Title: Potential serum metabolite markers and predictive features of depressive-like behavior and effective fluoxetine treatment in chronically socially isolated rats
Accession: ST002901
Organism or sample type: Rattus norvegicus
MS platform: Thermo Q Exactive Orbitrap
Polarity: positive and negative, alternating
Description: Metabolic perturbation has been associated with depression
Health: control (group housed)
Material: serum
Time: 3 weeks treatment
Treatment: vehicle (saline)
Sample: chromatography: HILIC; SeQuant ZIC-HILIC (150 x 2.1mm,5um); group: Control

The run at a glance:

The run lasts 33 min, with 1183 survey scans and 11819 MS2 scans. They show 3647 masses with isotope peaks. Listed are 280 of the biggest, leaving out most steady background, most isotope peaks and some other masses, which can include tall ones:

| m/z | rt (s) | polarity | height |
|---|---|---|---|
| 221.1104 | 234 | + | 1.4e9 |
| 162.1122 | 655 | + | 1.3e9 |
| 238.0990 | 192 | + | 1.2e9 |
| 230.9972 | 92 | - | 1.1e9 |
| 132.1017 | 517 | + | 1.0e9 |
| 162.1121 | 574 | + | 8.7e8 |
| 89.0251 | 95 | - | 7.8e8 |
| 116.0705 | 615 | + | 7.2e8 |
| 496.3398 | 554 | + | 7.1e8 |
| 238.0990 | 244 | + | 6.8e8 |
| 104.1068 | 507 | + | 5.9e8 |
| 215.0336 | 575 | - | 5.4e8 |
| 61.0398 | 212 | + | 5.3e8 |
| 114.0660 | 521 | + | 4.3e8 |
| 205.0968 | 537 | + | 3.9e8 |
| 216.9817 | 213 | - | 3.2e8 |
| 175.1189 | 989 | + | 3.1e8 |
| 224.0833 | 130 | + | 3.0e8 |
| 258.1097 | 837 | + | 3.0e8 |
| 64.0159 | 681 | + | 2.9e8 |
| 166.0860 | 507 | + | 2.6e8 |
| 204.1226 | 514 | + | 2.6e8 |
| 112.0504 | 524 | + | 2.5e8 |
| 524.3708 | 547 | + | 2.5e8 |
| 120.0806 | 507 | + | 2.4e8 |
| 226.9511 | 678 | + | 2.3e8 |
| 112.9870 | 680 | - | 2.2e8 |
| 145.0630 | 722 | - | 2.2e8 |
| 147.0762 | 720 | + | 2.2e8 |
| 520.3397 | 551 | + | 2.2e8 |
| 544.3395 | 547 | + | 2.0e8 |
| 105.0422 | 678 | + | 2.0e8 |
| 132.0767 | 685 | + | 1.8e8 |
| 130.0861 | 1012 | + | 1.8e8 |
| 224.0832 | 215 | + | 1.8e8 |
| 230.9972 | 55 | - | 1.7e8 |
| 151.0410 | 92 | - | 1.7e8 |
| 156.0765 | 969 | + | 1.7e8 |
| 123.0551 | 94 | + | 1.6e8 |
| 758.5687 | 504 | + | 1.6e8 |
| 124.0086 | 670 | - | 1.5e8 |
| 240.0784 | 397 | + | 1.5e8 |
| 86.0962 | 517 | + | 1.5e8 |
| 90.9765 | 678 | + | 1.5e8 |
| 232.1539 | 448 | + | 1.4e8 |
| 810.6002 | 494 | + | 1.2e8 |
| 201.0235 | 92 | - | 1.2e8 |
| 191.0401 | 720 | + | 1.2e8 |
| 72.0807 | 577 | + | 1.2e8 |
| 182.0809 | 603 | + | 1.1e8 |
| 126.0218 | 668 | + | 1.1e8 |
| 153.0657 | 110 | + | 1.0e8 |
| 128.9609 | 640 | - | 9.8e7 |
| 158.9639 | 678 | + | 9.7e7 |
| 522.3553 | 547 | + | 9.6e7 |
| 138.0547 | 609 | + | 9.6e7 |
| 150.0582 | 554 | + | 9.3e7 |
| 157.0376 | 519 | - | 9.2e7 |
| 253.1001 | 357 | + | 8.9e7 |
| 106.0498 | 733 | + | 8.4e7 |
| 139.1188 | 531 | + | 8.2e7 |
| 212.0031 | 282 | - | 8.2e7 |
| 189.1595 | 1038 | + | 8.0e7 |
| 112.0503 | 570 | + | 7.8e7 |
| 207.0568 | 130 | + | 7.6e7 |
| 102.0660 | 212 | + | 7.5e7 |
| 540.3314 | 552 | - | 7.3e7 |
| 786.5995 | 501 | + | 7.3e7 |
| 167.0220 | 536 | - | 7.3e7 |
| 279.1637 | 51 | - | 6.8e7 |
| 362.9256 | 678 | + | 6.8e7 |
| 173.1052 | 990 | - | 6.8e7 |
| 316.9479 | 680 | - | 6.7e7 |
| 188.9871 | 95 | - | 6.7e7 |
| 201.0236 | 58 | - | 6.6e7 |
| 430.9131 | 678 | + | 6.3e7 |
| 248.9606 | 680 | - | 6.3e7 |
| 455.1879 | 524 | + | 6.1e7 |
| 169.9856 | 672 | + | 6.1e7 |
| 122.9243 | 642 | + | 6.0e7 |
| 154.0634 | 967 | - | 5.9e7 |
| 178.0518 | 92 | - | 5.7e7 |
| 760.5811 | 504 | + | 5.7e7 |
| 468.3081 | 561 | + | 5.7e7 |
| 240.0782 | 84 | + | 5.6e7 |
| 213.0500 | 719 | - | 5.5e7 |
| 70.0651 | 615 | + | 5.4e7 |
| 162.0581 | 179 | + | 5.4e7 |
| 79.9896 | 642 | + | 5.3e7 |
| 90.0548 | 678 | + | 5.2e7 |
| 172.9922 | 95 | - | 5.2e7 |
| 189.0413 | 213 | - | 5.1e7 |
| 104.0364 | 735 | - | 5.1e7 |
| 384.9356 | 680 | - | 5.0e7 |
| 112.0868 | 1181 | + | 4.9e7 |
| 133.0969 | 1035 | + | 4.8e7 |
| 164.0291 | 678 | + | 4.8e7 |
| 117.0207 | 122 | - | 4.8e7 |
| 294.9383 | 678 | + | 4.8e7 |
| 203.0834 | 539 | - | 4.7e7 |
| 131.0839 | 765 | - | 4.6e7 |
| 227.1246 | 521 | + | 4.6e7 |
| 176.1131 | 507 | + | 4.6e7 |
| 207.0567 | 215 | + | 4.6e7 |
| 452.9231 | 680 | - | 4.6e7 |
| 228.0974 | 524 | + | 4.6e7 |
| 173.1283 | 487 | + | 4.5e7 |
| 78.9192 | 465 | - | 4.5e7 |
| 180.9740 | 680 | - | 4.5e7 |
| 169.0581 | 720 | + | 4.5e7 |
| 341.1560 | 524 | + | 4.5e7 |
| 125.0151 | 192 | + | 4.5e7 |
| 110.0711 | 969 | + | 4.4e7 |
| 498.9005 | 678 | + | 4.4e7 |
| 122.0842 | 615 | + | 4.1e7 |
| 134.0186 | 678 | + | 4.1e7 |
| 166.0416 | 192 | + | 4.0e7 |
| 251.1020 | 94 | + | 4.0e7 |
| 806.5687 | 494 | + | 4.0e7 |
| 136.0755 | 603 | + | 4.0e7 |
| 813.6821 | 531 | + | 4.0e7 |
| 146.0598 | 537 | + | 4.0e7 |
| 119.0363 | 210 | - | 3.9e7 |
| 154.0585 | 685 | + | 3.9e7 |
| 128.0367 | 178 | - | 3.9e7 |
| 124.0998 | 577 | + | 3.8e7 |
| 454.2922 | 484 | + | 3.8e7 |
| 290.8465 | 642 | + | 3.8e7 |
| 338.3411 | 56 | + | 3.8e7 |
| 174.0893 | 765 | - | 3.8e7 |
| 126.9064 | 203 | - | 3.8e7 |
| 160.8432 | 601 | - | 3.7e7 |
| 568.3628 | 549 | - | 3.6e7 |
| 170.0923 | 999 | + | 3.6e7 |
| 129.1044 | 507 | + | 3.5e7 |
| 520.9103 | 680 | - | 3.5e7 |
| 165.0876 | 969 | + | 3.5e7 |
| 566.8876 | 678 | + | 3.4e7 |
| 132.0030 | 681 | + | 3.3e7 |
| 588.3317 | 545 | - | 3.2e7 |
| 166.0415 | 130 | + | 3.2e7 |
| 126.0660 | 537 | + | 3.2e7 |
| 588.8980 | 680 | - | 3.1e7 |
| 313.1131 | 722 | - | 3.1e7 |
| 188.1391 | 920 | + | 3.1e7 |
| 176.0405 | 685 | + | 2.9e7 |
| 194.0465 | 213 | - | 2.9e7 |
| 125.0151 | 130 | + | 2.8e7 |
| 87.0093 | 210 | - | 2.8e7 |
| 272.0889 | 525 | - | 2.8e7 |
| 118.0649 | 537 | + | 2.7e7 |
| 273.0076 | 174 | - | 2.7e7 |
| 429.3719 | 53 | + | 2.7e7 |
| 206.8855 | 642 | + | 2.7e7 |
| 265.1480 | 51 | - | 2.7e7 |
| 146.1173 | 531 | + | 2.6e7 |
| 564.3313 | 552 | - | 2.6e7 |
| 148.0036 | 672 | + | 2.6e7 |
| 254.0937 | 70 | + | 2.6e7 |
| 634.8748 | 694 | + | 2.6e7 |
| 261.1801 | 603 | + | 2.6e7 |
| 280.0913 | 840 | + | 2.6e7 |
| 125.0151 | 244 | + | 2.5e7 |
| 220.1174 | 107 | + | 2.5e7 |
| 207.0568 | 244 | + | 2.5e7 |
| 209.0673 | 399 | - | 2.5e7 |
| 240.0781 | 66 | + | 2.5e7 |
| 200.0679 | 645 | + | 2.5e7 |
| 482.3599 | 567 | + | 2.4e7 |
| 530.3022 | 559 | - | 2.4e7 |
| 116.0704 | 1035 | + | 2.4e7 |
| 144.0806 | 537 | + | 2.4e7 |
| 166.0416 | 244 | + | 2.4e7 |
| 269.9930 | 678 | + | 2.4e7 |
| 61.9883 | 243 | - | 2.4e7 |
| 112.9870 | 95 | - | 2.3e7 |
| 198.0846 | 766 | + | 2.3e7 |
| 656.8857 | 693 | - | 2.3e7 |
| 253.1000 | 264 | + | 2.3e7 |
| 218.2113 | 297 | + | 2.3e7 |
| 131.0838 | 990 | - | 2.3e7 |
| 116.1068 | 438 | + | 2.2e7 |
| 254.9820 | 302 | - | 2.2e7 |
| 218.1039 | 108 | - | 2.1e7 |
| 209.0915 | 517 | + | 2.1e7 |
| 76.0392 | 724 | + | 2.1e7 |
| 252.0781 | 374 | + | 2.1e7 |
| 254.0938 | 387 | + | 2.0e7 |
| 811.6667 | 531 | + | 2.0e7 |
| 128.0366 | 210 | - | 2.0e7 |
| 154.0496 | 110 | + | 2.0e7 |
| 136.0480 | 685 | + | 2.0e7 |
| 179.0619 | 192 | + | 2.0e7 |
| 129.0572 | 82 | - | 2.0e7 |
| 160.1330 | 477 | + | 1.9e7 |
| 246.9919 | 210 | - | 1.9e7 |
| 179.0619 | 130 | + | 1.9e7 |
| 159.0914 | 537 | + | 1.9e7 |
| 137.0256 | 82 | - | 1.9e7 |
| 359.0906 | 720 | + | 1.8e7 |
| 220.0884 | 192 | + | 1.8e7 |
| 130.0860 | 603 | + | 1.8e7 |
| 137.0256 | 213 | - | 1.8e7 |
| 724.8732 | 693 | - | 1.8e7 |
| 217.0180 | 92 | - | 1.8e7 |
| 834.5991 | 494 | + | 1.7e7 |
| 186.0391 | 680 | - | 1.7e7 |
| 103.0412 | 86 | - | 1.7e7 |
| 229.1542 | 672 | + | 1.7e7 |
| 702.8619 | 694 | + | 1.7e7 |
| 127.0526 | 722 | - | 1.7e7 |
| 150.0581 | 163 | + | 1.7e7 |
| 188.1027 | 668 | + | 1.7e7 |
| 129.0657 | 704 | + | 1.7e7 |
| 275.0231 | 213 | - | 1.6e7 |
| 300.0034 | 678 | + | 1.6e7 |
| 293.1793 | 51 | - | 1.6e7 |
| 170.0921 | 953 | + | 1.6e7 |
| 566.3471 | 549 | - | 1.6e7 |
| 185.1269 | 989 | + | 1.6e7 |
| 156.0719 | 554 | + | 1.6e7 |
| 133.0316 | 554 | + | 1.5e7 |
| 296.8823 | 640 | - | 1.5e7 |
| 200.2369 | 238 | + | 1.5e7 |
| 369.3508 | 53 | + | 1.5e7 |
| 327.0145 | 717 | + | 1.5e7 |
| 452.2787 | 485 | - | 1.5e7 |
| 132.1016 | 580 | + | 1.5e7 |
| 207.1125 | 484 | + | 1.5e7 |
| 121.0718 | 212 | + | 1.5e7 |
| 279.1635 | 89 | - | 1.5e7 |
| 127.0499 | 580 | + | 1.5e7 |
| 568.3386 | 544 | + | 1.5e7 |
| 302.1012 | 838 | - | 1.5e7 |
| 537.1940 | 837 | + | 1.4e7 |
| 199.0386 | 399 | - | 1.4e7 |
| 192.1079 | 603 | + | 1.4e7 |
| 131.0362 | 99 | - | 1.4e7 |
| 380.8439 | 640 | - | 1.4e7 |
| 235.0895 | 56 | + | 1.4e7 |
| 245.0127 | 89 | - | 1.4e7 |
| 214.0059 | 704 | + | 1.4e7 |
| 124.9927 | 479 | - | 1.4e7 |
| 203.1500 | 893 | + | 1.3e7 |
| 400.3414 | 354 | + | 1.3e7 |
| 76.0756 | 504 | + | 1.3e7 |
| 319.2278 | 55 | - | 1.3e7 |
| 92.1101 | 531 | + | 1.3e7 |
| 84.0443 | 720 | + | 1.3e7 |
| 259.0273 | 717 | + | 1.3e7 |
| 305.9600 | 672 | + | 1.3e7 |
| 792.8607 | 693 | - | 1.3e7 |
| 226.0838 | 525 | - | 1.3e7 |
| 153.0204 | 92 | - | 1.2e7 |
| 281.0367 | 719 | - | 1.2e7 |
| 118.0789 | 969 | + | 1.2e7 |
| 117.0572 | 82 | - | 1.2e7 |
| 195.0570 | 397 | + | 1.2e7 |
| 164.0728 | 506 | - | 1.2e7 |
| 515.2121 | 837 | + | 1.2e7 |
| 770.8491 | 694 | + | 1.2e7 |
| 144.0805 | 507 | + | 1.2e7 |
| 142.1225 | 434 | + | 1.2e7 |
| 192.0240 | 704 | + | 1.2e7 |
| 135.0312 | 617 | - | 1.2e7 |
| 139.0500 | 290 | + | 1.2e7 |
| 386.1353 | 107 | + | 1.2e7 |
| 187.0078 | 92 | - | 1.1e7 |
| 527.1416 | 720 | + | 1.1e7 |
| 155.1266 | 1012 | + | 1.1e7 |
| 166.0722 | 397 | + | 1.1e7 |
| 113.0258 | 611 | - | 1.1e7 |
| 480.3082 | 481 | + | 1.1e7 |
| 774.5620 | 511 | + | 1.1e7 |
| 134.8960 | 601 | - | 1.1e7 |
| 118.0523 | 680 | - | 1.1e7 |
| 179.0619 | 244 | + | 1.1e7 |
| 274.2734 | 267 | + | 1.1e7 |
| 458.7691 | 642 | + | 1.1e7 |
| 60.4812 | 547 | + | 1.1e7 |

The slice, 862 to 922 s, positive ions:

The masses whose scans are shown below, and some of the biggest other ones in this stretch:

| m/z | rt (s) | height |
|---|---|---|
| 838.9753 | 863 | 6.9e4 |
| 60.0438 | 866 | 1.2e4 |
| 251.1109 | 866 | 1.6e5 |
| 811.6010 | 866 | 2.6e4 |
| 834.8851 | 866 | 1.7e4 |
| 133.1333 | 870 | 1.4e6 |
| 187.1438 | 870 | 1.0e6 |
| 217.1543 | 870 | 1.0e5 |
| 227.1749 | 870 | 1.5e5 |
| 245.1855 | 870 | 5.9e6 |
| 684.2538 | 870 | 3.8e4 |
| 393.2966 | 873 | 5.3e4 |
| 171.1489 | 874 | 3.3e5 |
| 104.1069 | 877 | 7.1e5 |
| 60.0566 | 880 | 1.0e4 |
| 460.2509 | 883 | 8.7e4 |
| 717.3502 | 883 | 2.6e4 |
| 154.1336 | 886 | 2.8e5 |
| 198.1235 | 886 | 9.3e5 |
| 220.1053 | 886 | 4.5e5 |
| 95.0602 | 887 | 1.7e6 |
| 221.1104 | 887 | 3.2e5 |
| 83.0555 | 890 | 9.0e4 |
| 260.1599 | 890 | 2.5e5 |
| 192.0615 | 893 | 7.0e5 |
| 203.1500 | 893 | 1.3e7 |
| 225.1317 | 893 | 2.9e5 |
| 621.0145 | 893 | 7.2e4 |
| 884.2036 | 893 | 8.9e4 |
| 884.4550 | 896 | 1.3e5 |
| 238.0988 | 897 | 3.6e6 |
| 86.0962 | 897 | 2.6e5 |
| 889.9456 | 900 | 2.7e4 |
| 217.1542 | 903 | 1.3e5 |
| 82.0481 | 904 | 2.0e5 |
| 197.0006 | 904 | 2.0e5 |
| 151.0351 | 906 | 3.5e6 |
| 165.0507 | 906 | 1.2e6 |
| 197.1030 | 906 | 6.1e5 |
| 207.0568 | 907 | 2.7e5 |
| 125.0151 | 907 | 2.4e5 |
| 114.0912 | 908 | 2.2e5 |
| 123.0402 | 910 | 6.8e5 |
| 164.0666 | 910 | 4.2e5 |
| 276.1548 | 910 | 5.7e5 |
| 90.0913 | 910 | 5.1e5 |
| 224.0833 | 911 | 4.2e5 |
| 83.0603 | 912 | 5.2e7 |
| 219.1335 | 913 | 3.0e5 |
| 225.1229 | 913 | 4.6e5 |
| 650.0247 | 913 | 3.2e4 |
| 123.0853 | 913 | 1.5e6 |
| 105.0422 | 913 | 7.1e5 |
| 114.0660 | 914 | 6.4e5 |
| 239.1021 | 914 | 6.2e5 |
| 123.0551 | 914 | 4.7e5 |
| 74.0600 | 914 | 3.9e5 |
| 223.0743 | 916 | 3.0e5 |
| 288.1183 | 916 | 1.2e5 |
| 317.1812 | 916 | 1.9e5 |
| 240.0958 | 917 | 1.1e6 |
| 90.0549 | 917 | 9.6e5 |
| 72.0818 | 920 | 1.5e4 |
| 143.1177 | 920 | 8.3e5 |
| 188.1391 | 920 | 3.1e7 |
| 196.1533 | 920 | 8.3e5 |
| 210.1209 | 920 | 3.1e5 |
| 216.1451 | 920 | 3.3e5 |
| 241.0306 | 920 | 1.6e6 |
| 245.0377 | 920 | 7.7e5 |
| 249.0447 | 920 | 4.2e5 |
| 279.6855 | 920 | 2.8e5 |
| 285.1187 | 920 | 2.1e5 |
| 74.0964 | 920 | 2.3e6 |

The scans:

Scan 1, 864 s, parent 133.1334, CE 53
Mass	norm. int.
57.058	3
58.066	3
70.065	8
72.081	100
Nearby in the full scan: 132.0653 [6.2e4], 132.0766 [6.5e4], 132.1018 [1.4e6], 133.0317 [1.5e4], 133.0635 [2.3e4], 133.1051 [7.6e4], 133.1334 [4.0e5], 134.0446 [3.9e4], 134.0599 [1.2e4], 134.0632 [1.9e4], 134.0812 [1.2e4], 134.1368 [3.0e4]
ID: Fragment formulas: 72.081 C4H10N+, 70.065 C4H8N+. Composition C6H17N2O+; not identified further. (p = 1.00) Class: Organonitrogen compounds.

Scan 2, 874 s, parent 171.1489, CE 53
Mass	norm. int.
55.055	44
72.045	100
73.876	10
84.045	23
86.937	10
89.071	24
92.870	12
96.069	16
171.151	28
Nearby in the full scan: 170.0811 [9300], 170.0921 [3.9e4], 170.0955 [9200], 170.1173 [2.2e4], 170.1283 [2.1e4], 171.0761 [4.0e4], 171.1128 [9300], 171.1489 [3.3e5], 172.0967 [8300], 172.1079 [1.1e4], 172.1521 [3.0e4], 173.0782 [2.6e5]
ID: Likely formula C9H18N2O ([M+H]+, ion C9H19N2O+). (p = 0.95).
Ranked candidates for C9H18N2O [M+H]+: 3-Cyclohexyl-1,1-dimethylurea, CN(C)C(=O)NC1CCCCC1, p=0.32; N,N,4,4,6-pentamethyl-5,6-dihydro-1,3-oxazin-2-amine, CC1CC(C)(C)N=C(N(C)C)O1, p=0.05; other, p=0.63

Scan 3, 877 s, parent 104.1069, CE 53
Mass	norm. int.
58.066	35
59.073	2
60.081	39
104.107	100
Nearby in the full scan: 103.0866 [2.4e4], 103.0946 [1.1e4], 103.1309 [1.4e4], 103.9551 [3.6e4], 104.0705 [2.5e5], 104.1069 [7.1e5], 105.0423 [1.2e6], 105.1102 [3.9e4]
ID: Assigned ions: 60.081 C3H10N+, 58.066 C3H8N+. [M]+ of C5H14NO: Choline, C[N+](C)(C)CCO. (p = 0.92). Class: Organonitrogen compounds.
Ranked candidates for C5H14NO [M]+: Choline, C[N+](C)(C)CCO, p=0.92; other, p=0.08

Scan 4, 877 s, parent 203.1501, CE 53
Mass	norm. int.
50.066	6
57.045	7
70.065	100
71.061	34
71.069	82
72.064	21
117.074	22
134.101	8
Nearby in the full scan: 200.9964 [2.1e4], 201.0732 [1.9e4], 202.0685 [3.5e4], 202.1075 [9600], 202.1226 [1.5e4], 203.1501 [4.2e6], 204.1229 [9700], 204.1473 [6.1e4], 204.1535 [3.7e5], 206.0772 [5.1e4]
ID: Likely formula C8H18N4O2 ([M+H]+, ion C8H19N4O2+). (p = 0.96). Class: Carboxylic acids and derivatives.
Ranked candidates for C8H18N4O2 [M+H]+: Symmetric dimethylarginine, CN=C(NC)NCCCC(N)C(=O)O, p=0.38; C[N+](C)=C(N)NCCCC(N)C(=O)[O-], p=0.05; other, p=0.57

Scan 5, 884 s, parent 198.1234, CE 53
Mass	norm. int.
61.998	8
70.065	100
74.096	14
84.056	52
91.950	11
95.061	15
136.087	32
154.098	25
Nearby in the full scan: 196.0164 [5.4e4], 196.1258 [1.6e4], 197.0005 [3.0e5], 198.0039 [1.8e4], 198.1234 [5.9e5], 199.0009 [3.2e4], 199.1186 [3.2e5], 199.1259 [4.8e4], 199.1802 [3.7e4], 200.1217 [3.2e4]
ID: Peaks explained: 84.056 C3H6N3+, 70.065 C4H8N+. Composition C9H16N3O2+; not identified further. (p = 0.97)

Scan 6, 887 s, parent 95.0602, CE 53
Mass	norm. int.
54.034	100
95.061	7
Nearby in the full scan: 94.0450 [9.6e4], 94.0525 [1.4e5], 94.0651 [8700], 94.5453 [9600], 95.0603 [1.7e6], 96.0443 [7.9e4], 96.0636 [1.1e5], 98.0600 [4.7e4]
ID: Composition C5H7N2+; not identified further. May be an in-source fragment. (p = 0.97)

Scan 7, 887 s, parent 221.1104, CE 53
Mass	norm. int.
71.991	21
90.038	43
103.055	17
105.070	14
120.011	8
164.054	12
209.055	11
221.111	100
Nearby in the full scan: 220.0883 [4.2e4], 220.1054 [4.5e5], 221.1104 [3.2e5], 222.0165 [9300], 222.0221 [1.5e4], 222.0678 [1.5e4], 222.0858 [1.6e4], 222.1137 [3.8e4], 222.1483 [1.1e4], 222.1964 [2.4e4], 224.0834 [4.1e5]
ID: Fragments: 103.055 C8H7+, 90.038 C3H8NS+, 71.991 C2H2NS+. Xylazine, Cc1cccc(C)c1NC1=NCCCS1 or a close isomer (C12H16N2S, [M+H]+). (p = 0.91). Class: Benzene and substituted derivatives.
Ranked candidates for C12H16N2S [M+H]+: Xylazine, Cc1cccc(C)c1NC1=NCCCS1, p=0.48; other, p=0.52

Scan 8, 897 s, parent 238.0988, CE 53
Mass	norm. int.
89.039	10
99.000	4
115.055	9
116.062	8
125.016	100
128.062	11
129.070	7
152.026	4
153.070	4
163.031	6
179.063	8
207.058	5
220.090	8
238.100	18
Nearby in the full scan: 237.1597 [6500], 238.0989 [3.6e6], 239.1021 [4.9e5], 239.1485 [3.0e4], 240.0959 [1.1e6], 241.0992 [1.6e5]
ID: [M+H]+ of Ketamine (C13H16ClNO); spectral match. CNC1(c2ccccc2Cl)CCCCC1=O. Class: Benzene and substituted derivatives.

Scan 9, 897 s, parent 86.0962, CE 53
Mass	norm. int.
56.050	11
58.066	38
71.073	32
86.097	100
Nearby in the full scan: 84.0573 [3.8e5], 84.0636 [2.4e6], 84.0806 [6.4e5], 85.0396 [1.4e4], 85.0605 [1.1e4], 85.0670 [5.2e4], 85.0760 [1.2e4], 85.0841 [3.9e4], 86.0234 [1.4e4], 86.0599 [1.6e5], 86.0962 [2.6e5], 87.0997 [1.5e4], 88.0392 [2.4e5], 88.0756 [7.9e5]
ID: Assigned ions: 58.066 C3H8N+, 56.050 C3H6N+. Composition C5H12N+; not identified further. (p = 1.00) Class: Organonitrogen compounds. May be an in-source fragment.

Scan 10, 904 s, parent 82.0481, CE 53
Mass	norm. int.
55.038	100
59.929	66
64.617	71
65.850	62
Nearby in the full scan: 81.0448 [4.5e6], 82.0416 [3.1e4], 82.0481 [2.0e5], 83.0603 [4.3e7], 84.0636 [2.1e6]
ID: Neutral losses: HCN to 55.038. Composition C4H5N2+; not identified further. The selected precursor is its M+1 isotope peak.

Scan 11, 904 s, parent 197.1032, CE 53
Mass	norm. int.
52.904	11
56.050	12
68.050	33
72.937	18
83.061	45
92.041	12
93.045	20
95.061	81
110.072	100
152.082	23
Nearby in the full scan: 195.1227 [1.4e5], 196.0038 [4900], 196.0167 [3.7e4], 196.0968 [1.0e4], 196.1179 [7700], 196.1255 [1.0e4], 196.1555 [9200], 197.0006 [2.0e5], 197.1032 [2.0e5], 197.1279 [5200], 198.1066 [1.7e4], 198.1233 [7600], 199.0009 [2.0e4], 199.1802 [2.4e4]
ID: Likely formula C8H12N4O2 ([M+H]+, ion C8H13N4O2+). (p = 0.90) Class: Carboxylic acids and derivatives. The spectrum may be mixed.
Ranked candidates for C8H12N4O2 [M+H]+: 2-acetamido-3-(1H-imidazol-5-yl)propanamide, CC(=O)NC(Cc1cnc[nH]1)C(N)=O, p=0.43; N-acetyl-2-amino-3-(1H-imidazol-5-yl)propanamide, CC(=O)NC(=O)C(N)Cc1cnc[nH]1, p=0.32; other, p=0.25

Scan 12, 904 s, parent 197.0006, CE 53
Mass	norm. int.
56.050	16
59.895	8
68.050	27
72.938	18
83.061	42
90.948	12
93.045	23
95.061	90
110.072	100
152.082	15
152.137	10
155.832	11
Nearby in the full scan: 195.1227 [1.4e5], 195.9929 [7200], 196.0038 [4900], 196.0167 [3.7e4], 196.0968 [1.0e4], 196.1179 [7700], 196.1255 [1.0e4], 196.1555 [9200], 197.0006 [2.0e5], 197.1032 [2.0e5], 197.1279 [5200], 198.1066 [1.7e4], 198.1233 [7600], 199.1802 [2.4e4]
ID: Reads as inorganic or metal-containing ion. This scan alone may not settle the call. (p = 0.78) The spectrum may be mixed.

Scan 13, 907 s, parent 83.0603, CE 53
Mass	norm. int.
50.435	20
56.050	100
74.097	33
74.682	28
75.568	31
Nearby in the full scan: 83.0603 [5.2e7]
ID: Neutral losses: HCN to 56.050. Composition C4H7N2+; not identified further. May be an in-source fragment. Some main peaks are unassigned, so the spectrum may be mixed.

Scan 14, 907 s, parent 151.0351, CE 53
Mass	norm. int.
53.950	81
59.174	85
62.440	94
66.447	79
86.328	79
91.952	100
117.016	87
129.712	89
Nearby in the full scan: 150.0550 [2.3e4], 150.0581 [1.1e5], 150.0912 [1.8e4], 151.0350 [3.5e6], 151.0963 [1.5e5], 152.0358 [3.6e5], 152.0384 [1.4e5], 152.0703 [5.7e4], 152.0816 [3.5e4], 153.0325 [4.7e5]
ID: Likely magnesium adduct ion: MgC5H7N2O2+. This scan alone may not settle the call. (p = 0.82)

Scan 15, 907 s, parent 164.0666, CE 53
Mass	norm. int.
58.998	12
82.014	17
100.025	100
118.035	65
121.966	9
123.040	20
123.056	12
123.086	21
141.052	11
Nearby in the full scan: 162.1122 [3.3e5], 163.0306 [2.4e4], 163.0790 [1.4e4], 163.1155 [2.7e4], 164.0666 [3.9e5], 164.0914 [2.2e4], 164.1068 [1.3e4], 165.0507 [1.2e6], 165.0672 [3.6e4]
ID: Likely magnesium adduct ion: MgC6H10N3O+. (p = 0.64)

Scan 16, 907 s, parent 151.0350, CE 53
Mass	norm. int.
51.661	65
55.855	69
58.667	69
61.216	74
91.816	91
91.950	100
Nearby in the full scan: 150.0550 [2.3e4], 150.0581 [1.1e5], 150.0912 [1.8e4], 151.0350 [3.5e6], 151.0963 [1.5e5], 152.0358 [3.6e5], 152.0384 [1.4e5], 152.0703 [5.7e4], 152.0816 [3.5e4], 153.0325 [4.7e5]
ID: Likely magnesium adduct ion: MgC5H7N2O2+. This scan alone may not settle the call. (p = 0.82)

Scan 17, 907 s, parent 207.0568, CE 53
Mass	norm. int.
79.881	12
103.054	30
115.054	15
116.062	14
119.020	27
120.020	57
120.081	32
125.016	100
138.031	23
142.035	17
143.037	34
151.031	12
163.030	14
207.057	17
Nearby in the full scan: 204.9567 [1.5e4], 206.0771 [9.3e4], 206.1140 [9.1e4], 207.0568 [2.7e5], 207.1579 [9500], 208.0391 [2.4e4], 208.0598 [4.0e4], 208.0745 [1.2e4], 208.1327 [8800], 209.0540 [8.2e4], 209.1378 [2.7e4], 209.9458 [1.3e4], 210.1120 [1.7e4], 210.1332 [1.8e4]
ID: Unknown.

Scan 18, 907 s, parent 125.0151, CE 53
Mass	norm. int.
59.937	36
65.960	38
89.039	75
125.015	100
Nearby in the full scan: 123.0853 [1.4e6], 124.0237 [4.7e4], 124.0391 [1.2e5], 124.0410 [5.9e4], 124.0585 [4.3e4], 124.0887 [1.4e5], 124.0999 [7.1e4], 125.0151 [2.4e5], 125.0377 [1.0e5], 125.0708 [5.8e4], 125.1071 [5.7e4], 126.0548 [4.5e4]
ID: Neutral losses: HCl to 89.039. Tentative composition C7H6Cl+. This scan alone may not settle the call. (p = 0.83) The spectrum may be mixed.

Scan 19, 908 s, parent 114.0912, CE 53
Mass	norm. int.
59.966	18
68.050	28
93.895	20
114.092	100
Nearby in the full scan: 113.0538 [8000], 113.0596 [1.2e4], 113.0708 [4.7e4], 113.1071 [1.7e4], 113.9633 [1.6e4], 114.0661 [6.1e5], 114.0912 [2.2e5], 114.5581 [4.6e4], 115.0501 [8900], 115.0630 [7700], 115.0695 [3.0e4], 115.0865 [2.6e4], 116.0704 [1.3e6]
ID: Neutral losses: C2H6O to 68.050. Likely formula C6H11NO ([M+H]+, ion C6H12NO+). The spectrum may be mixed.

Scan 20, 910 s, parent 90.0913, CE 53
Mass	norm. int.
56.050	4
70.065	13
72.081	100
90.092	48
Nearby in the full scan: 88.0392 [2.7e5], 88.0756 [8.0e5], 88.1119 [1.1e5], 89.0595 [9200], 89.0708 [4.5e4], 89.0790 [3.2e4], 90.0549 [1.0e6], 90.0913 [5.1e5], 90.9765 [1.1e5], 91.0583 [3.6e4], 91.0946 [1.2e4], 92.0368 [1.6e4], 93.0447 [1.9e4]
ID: Neutral losses: H2O to 72.081. Tentatively Dimethylethanolamine, CN(C)CCO (C4H11NO, [M+H]+). (p = 0.58) Class: Organonitrogen compounds. The spectrum may be mixed.
Ranked candidates for C4H11NO [M+H]+: Dimethylethanolamine, CN(C)CCO, p=0.58; other, p=0.42

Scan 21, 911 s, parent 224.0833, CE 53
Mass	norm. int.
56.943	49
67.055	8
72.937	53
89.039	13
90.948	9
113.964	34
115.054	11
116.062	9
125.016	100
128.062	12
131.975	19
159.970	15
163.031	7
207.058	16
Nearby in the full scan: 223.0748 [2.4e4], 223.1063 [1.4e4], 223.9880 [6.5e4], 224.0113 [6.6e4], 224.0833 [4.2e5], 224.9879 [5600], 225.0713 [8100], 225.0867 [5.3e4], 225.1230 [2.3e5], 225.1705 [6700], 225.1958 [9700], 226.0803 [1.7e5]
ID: Neutral losses: NH3 to 207.058. Assigned product ions: 207.058 C12H12ClO+, 125.016 C7H6Cl+, 115.054 C9H7+, 89.039 C7H5+. Composition C12H15ClNO+; not identified further. Some main peaks are unassigned, so the spectrum may be mixed.

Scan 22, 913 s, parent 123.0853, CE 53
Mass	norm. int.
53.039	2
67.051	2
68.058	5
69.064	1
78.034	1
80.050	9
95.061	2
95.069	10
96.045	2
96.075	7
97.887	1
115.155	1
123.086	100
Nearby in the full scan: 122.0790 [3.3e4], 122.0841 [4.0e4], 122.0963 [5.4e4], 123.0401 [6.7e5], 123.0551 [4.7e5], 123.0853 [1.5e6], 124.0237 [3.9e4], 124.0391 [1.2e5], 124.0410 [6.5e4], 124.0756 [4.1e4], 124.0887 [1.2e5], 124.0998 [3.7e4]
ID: Neutral losses: HCN to 96.075.

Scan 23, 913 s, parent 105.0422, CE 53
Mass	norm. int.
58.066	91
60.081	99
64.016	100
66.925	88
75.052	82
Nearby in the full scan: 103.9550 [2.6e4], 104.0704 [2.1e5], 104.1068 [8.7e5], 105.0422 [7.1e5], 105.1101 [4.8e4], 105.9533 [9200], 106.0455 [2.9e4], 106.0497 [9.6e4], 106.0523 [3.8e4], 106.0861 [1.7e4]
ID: Tentative composition C4H6N2Na+.

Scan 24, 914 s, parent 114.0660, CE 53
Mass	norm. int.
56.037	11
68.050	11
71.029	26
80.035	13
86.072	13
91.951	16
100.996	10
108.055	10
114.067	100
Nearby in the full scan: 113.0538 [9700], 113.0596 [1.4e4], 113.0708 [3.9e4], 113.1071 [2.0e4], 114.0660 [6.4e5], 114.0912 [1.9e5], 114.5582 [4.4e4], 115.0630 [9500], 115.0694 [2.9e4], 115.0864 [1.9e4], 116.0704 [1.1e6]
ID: Neutral losses: CO to 86.072. Composition C4H8N3O+; not identified further. This scan alone may not settle the call.

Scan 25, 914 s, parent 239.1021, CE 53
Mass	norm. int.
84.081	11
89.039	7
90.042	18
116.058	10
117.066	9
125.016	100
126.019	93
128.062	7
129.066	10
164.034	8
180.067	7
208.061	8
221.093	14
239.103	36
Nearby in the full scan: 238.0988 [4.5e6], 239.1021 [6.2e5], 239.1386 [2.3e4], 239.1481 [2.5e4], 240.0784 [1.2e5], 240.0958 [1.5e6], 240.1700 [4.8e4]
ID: Neutral losses: H2O to 221.093. Composition C13H17ClNO+; not identified further. The selected precursor is its M+1 isotope peak.

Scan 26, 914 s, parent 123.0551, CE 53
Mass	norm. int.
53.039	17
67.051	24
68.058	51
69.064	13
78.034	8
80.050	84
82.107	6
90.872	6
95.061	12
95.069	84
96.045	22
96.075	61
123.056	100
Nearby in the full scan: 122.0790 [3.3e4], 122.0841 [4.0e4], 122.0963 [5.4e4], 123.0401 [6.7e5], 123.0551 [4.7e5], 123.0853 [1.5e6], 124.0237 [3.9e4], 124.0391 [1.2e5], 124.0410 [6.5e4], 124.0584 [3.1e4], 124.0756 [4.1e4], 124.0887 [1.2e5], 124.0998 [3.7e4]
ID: Neutral losses: HNCO to 80.050. [M+H]+ of C6H6N2O: Nicotinamide, NC(=O)c1cccnc1. The spectrum may be mixed.

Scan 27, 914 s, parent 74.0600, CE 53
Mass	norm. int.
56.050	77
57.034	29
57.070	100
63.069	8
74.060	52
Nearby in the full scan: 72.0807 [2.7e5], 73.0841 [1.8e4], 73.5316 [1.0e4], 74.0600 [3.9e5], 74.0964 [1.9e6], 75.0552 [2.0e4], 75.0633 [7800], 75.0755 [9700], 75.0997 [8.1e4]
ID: Neutral losses: H2O to 56.050. Likely formula C3H7NO ([M+H]+, ion C3H8NO+). (p = 0.87) The spectrum may be mixed.
Ranked candidates for C3H7NO [M+H]+: Aminoacetone, CC(=O)CN, p=0.51; other, p=0.49

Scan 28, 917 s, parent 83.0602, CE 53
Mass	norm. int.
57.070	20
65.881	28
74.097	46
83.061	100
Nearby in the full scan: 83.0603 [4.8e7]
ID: Tentative composition C4H7N2+.

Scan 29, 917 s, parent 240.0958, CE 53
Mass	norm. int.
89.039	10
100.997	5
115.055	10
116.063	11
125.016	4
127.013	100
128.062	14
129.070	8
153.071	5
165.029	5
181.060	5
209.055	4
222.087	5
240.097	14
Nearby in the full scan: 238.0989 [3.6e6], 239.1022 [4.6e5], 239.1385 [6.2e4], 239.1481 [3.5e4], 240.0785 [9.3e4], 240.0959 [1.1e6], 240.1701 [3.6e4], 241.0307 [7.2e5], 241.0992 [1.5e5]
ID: Composition C13H17ClNO+; not identified further. The selected precursor is its M+2 isotope peak.

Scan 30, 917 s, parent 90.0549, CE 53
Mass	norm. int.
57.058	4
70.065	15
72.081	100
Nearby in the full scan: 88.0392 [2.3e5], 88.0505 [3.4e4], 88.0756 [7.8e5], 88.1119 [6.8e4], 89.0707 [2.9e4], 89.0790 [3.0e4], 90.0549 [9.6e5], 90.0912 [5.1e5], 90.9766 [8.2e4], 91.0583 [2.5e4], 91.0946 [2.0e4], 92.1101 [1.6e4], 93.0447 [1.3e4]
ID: Tentative composition C3H8NO2+. Some main peaks are unassigned, so the spectrum may be mixed.

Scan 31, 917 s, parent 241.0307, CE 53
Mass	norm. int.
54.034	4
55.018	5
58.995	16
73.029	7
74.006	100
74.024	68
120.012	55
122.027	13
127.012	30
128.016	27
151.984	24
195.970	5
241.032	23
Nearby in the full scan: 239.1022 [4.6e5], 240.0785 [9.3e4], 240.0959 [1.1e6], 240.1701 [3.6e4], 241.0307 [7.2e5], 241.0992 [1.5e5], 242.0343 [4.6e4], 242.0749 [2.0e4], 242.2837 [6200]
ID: C6H12N2O4S2, [M+H]+: Cystine or an isomer (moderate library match). NC(CSSCC(N)C(=O)O)C(=O)O. Belongs to Carboxylic acids and derivatives.

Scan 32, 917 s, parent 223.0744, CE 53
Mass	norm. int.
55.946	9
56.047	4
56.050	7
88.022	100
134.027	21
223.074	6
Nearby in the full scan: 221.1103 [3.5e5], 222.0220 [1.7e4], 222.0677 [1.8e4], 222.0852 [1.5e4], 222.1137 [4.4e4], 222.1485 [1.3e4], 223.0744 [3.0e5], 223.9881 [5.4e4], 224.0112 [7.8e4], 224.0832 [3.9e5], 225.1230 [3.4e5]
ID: [M+H]+ of C7H14N2O4S, probably Cystathionine, NC(CCSCC(N)C(=O)O)C(=O)O. (p = 0.88). Class: Carboxylic acids and derivatives.
Ranked candidates for C7H14N2O4S [M+H]+: Cystathionine, NC(CCSCC(N)C(=O)O)C(=O)O, p=0.88; other, p=0.12

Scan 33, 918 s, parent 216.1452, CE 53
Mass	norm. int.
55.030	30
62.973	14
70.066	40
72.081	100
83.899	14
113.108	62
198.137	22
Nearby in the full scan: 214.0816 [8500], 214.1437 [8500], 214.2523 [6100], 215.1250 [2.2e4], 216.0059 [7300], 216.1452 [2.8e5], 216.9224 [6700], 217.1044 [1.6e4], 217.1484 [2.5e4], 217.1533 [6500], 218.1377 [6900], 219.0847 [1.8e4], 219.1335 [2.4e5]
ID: Peaks explained: 113.108 C6H13N2+, 72.081 C4H10N+, 70.066 C4H8N+, 55.030 C2H3N2+. Likely formula C8H17N5O2 ([M+H]+, ion C8H18N5O2+). (p = 0.85)

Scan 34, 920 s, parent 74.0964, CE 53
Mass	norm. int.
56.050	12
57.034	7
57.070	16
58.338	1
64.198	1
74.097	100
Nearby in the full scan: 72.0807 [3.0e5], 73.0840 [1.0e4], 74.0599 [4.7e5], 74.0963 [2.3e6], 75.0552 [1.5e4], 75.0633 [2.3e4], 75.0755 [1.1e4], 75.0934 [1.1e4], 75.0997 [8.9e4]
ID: Neutral losses: NH3 to 57.070. Composition C4H12N+; not identified further.

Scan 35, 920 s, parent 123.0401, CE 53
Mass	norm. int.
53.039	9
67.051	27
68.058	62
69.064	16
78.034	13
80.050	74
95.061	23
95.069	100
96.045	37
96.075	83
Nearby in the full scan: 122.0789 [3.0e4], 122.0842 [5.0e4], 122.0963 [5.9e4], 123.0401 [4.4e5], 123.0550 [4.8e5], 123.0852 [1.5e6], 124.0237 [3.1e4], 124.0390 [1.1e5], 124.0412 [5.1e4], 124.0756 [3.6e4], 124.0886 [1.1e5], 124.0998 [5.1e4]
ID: Unknown. The spectrum may be mixed.

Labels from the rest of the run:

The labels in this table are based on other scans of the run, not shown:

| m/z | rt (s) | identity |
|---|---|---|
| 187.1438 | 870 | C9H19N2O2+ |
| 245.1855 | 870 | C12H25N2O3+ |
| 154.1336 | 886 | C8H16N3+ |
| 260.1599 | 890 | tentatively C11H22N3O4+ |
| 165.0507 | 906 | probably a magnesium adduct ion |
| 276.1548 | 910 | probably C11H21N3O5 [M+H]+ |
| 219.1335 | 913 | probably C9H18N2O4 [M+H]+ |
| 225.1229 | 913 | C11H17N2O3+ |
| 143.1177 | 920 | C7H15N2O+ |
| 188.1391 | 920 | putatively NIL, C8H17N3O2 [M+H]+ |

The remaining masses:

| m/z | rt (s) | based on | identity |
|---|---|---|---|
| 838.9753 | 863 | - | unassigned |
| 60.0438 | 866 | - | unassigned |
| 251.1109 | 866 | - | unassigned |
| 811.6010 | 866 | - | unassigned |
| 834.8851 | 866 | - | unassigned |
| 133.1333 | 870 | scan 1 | C6H17N2O+ |
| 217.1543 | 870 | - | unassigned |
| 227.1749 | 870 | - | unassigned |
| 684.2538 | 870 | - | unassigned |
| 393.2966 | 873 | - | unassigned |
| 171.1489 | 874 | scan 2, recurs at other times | probably C9H18N2O [M+H]+ (perhaps background, or a peak's tail) |
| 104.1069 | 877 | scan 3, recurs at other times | Choline, C5H14NO [M]+ (perhaps background, or a peak's tail) |
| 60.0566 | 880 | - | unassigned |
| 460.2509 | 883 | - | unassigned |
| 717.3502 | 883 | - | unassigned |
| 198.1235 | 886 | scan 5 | C9H16N3O2+ |
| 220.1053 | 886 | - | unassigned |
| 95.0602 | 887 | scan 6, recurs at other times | C5H7N2+ (perhaps background, or a peak's tail) |
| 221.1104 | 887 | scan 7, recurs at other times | Xylazine or an isomer, C12H16N2S [M+H]+ (perhaps background, or a peak's tail) |
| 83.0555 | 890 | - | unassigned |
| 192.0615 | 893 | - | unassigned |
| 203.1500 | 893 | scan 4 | probably C8H18N4O2 [M+H]+ |
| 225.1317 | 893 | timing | probably [M+Na]+ of the molecule that gives 203.1500 (C8H18N4O2) |
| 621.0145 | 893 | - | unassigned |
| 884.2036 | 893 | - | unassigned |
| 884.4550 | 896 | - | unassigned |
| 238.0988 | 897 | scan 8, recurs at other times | putatively Ketamine, C13H16ClNO [M+H]+ (perhaps background, or a peak's tail) |
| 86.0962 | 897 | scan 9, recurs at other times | C5H12N+ (perhaps background, or a peak's tail) |
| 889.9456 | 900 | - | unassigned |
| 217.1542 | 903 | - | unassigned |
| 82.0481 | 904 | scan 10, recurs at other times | perhaps an isotope peak of C4H5N2+ (perhaps background, or a peak's tail) |
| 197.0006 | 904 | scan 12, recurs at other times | probably an inorganic or metal-containing ion (perhaps background, or a peak's tail) |
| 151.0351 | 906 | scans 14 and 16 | probably a magnesium adduct ion |
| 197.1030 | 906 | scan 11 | probably C8H12N4O2 [M+H]+ (the spectrum may be mixed) |
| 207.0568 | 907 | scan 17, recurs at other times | unassigned (perhaps background, or a peak's tail) |
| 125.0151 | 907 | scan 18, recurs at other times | tentatively C7H6Cl+ (the spectrum may be mixed) (perhaps background, or a peak's tail) |
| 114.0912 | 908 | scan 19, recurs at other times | probably C6H11NO [M+H]+ (the spectrum may be mixed) (perhaps background, or a peak's tail) |
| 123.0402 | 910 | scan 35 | unassigned |
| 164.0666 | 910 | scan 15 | probably a magnesium adduct ion |
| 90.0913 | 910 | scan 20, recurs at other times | tentatively Dimethylethanolamine, C4H11NO [M+H]+ (the spectrum may be mixed) (perhaps background, or a peak's tail) |
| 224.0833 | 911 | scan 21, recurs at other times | probably C12H15ClNO+ (the spectrum may be mixed) (perhaps background, or a peak's tail) |
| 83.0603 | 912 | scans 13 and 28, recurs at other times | probably C4H7N2+ (the spectrum may be mixed) (perhaps background, or a peak's tail) |
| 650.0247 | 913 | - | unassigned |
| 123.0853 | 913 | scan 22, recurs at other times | unassigned (perhaps background, or a peak's tail) |
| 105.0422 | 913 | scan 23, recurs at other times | tentatively C4H6N2Na+ (perhaps background, or a peak's tail) |
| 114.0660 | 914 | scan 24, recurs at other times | probably C4H8N3O+ (perhaps background, or a peak's tail) |
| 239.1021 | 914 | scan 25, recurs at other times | perhaps an isotope peak of C13H17ClNO+ (perhaps background, or a peak's tail) |
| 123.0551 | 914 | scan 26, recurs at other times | likely Nicotinamide, C6H6N2O [M+H]+ (the spectrum may be mixed) (perhaps background, or a peak's tail) |
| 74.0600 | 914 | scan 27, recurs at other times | probably C3H7NO [M+H]+ (the spectrum may be mixed) (perhaps background, or a peak's tail) |
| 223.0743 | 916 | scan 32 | likely Cystathionine, C7H14N2O4S [M+H]+ |
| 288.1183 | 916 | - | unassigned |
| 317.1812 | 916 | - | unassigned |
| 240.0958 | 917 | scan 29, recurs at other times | perhaps an isotope peak of C13H17ClNO+ (perhaps background, or a peak's tail) |
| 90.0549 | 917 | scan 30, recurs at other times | tentatively C3H8NO2+ (the spectrum may be mixed) (perhaps background, or a peak's tail) |
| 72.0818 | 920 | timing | probably an in-source fragment of the molecule that gives 216.1451 (C8H17N5O2) |
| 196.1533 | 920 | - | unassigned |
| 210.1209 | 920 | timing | probably [M+Na]+ of the molecule that gives 188.1391 (putatively NIL) |
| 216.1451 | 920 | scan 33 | probably C8H17N5O2 [M+H]+ |
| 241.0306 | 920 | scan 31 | tentatively Cystine or an isomer, C6H12N2O4S2 [M+H]+ |
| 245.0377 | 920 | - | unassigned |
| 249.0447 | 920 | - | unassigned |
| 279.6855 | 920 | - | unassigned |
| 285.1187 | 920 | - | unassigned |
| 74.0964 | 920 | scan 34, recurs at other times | probably C4H12N+ (perhaps background, or a peak's tail) |

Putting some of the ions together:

- At 893 s, 2 masses probably come from one molecule, C8H18N4O2: 203.1500 [M+H]+ and 225.1317 [M+Na]+.
- At 920 s, 2 masses probably come from one molecule, putatively NIL (C8H17N3O2): 188.1391 [M+H]+ and 210.1209 [M+Na]+.
- At 920 s, 2 masses probably come from one molecule, C8H17N5O2: 216.1451 [M+H]+ and 72.0818 fragment.